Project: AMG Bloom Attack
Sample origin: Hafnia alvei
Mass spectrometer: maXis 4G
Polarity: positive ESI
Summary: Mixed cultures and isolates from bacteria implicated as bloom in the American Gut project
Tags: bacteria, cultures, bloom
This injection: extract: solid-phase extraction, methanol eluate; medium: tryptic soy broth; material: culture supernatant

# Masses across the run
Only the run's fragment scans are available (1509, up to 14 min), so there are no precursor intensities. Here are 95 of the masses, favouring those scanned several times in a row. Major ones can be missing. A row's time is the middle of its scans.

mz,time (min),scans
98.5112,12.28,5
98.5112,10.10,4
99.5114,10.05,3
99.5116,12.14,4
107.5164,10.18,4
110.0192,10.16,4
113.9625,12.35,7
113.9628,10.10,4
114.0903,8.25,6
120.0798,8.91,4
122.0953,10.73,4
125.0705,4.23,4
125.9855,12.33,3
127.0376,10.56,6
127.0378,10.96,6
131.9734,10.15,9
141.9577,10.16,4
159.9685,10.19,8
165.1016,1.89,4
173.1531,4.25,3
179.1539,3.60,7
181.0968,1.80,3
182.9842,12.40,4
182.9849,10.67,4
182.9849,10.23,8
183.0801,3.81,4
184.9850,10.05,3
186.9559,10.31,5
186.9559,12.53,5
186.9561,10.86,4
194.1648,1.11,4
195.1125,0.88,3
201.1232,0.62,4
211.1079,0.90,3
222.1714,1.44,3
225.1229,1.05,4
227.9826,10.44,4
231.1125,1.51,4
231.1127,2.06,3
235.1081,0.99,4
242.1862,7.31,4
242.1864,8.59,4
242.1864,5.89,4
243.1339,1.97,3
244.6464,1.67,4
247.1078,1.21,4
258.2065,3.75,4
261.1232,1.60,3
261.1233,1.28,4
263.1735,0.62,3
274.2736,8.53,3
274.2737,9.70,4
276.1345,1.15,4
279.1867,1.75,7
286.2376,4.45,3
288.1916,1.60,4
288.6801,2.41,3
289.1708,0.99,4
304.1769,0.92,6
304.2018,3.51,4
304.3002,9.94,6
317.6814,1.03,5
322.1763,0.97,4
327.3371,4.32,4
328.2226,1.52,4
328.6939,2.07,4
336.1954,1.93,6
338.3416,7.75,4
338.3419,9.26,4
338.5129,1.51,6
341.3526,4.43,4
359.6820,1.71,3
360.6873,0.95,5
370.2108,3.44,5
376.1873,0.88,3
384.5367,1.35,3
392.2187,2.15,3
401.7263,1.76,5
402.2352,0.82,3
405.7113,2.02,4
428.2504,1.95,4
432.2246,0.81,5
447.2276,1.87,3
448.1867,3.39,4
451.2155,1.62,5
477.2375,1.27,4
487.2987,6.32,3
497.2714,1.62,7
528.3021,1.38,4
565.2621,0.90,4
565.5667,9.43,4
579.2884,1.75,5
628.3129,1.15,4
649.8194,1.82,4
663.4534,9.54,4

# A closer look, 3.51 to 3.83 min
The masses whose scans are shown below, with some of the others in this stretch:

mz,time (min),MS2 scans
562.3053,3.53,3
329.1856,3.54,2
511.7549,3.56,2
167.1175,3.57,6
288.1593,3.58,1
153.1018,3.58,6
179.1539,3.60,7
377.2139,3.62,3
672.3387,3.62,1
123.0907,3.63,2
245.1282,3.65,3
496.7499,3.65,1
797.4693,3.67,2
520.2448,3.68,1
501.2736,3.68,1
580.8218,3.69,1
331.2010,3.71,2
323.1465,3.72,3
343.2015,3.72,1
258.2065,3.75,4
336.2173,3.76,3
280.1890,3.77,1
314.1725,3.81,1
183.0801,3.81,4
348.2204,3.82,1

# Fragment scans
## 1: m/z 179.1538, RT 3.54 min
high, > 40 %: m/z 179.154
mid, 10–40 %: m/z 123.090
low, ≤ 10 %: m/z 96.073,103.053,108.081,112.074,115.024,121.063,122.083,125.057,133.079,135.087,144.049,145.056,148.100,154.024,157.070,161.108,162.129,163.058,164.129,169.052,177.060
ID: Ion C11H19N2+, likely [M+H]+ of C11H18N2; structure open. A better scan would help confirm this.
Possible structures for C11H18N2 [M+H]+ (probability):
  Cc1cnc(C)c(CCC(C)C)n1 0.43
  3,5-dimethyl-2-(3-methylbutyl)pyrazine, Cc1cnc(CCC(C)C)c(C)n1 0.11
  5-Isopentyl-2,3-dimethylpyrazine, Cc1ncc(CCC(C)C)nc1C 0.04
  something else 0.42
Peak assignments:
  179.154 precursor
  123.090 C7H11N2+ (loss of C4H8)

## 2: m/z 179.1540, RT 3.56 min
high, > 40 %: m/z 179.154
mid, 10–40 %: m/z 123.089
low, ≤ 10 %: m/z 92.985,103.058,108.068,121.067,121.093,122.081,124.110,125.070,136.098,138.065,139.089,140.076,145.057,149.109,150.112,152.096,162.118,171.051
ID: Ion C11H19N2+, likely [M+H]+ of C11H18N2; structure open.

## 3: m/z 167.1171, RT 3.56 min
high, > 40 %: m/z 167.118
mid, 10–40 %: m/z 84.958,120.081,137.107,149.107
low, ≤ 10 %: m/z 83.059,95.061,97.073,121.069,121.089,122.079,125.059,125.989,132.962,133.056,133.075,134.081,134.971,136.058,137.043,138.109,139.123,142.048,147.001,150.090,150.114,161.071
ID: Ion C9H15N2O+, likely [M+H]+ of C9H14N2O; structure open.
Peak assignments:
  167.118 precursor
  150.090 C9H12NO+ (loss of NH3)
  149.107 C9H13N2+ (loss of H2O)
  139.123 C8H15N2+ (loss of CO)
  137.107 C8H13N2+ (loss of CH2O)
  133.075 C8H9N2+
  120.081 C8H10N+ (loss of CH5NO)
  95.061 C5H7N2+ (loss of C4H8O)
  83.059 C4H7N2+ (loss of C5H8O)

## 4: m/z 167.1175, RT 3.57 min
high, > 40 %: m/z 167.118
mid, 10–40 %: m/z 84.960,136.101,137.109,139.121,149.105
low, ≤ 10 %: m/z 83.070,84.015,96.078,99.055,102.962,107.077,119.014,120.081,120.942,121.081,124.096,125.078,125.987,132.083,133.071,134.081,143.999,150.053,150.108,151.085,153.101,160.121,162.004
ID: Best ion formula, uncertain: C9H15N2O+.

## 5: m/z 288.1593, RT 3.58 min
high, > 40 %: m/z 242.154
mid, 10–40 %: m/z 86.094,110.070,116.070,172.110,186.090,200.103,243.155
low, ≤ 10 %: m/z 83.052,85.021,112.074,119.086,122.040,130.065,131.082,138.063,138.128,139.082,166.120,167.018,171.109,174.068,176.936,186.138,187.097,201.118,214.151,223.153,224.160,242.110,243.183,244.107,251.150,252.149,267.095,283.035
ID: Ion C17H22NO3+, likely [M+H]+ of C17H21NO3; structure open.
Peak assignments:
  242.154 C16H20NO+ (loss of CH2O2)
  186.090 C12H12NO+ (loss of C5H10O2)
  172.110 C12H14N+ (loss of C5H8O3)
  138.128 C9H16N+ (loss of C8H6O3)
  130.065 C9H8N+ (loss of C8H14O3)
  119.086 C9H11+ (loss of C8H11NO3)
  116.070 C5H10NO2+ (loss of C12H12O)
  86.094 C5H12N+

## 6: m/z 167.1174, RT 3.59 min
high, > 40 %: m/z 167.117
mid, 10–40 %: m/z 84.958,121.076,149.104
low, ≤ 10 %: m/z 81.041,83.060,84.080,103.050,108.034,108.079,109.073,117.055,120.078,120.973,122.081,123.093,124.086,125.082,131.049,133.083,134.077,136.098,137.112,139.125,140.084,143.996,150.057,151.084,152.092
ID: Composition C9H15N2O+; not identified further. A better scan would help confirm this.

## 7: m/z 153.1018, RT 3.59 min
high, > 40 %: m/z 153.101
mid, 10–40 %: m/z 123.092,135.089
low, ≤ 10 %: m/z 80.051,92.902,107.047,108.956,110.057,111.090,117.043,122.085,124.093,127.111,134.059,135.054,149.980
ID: Composition C8H13N2O+; not identified further. A better scan would help confirm this.

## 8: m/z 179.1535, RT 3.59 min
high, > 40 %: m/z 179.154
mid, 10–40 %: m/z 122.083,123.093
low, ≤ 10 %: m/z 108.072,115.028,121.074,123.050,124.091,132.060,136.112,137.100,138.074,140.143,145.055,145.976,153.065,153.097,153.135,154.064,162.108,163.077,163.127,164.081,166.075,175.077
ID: Ion C11H19N2+, likely [M+H]+ of C11H18N2; structure open.

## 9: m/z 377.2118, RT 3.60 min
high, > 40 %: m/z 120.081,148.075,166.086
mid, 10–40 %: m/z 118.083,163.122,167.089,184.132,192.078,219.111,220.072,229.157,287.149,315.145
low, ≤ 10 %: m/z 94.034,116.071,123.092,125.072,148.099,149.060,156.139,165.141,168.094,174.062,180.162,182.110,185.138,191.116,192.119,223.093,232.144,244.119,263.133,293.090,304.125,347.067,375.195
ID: Low-mass fragments fit 120.081 C8H10N+, 116.071 C5H10NO2+. Formula: undetermined. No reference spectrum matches.

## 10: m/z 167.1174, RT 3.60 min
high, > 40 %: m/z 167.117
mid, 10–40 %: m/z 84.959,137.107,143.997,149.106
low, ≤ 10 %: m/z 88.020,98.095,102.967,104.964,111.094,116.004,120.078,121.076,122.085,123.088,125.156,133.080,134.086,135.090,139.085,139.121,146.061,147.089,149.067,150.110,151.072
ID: Best ion formula, uncertain: C9H15N2O+.

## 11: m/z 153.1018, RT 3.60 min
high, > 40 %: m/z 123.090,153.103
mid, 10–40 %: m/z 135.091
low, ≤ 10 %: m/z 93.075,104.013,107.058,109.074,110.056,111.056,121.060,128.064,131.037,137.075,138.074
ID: Ion C8H13N2O+, likely [M+H]+ of C8H12N2O; structure open. A better scan would help confirm this.
Peak assignments:
  153.103 precursor
  135.091 C8H11N2+ (loss of H2O)
  123.090 C7H11N2+ (loss of CH2O)
  111.056 C5H7N2O+ (loss of C3H6)
  107.058 C6H7N2+ (loss of C2H6O)

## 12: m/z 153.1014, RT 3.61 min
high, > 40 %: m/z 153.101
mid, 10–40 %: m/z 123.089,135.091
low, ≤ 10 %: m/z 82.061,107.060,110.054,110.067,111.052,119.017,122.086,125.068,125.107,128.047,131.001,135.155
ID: Best ion formula, uncertain: C8H13N2O+.

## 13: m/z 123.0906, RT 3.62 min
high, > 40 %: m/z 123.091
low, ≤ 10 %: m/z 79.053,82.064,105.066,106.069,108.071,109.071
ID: Best ion formula, uncertain: C7H11N2+. Possibly formed in the source.

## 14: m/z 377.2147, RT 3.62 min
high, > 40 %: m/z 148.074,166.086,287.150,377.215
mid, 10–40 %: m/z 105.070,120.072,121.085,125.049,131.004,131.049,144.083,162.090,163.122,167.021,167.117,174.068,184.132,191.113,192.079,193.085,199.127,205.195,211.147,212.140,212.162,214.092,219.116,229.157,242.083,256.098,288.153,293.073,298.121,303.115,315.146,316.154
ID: Low-mass fragments fit 121.085 C5H13O3+, 105.070 C8H9+. Formula: undetermined. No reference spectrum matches.

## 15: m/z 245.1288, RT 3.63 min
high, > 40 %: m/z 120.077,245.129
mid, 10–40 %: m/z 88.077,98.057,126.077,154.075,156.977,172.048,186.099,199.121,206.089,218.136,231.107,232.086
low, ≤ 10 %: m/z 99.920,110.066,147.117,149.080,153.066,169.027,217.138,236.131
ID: Ion C14H17N2O2+, likely [M+H]+ of C14H16N2O2; structure open. Much of the strong signal is not assigned to this ion.

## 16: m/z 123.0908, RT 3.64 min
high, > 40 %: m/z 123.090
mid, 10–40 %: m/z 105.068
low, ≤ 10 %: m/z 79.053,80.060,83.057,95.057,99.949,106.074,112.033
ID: Best ion formula, uncertain: C7H11N2+. A better scan would help confirm this.

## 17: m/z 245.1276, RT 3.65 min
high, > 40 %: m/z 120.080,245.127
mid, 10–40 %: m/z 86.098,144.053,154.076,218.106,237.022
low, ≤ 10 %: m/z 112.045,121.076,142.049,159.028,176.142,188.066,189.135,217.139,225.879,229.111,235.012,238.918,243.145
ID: Tentatively cyclo(L-Phe-D-Pro), O=C1NC(Cc2ccccc2)C(=O)N2CCCC12 or a related isomer (C14H16N2O2, [M+H]+).

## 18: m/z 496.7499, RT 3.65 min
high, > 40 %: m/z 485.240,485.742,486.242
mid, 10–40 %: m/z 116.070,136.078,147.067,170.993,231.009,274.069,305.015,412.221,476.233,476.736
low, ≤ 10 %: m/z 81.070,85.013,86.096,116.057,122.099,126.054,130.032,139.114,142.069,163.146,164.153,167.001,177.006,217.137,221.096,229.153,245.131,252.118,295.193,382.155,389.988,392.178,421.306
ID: Low-mass fragments fit 116.070 C5H10NO2+, 86.096 C5H12N+. Formula: undetermined. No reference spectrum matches.

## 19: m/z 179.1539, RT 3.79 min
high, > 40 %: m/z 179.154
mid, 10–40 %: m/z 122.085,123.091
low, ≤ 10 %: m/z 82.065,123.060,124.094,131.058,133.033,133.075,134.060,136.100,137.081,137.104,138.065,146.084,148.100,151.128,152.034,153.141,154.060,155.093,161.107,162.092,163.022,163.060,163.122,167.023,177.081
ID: Ion C11H19N2+, likely [M+H]+ of C11H18N2; structure open.

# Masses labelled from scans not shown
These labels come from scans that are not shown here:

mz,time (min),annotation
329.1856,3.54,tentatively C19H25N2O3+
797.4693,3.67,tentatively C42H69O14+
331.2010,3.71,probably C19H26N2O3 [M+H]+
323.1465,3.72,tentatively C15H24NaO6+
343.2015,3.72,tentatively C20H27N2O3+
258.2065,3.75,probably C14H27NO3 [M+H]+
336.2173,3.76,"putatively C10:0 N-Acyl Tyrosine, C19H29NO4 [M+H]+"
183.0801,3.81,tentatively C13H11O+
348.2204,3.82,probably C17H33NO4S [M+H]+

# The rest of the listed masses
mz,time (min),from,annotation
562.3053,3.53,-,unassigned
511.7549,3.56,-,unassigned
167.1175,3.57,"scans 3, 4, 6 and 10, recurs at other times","probably C9H14N2O [M+H]+ (perhaps background, or a peak's tail)"
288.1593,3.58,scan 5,probably C17H21NO3 [M+H]+
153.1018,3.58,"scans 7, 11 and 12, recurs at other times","probably C8H12N2O [M+H]+ (perhaps background, or a peak's tail)"
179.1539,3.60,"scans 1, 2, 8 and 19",probably C11H18N2 [M+H]+
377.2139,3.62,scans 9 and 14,unassigned
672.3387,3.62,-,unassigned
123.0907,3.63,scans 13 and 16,tentatively C7H11N2+
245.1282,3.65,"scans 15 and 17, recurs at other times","tentatively cyclo(L-Phe-D-Pro) or an isomer, C14H16N2O2 [M+H]+ (perhaps background, or a peak's tail)"
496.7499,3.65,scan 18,unassigned
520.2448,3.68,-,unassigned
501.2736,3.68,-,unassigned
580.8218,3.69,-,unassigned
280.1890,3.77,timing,probably [M+Na]+ of the molecule that gives 258.2065 (C14H27NO3)
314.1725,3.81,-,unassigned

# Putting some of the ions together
- At 3.75 min, 2 masses probably come from one molecule, C14H27NO3: 258.2065 [M+H]+ and 280.1890 [M+Na]+.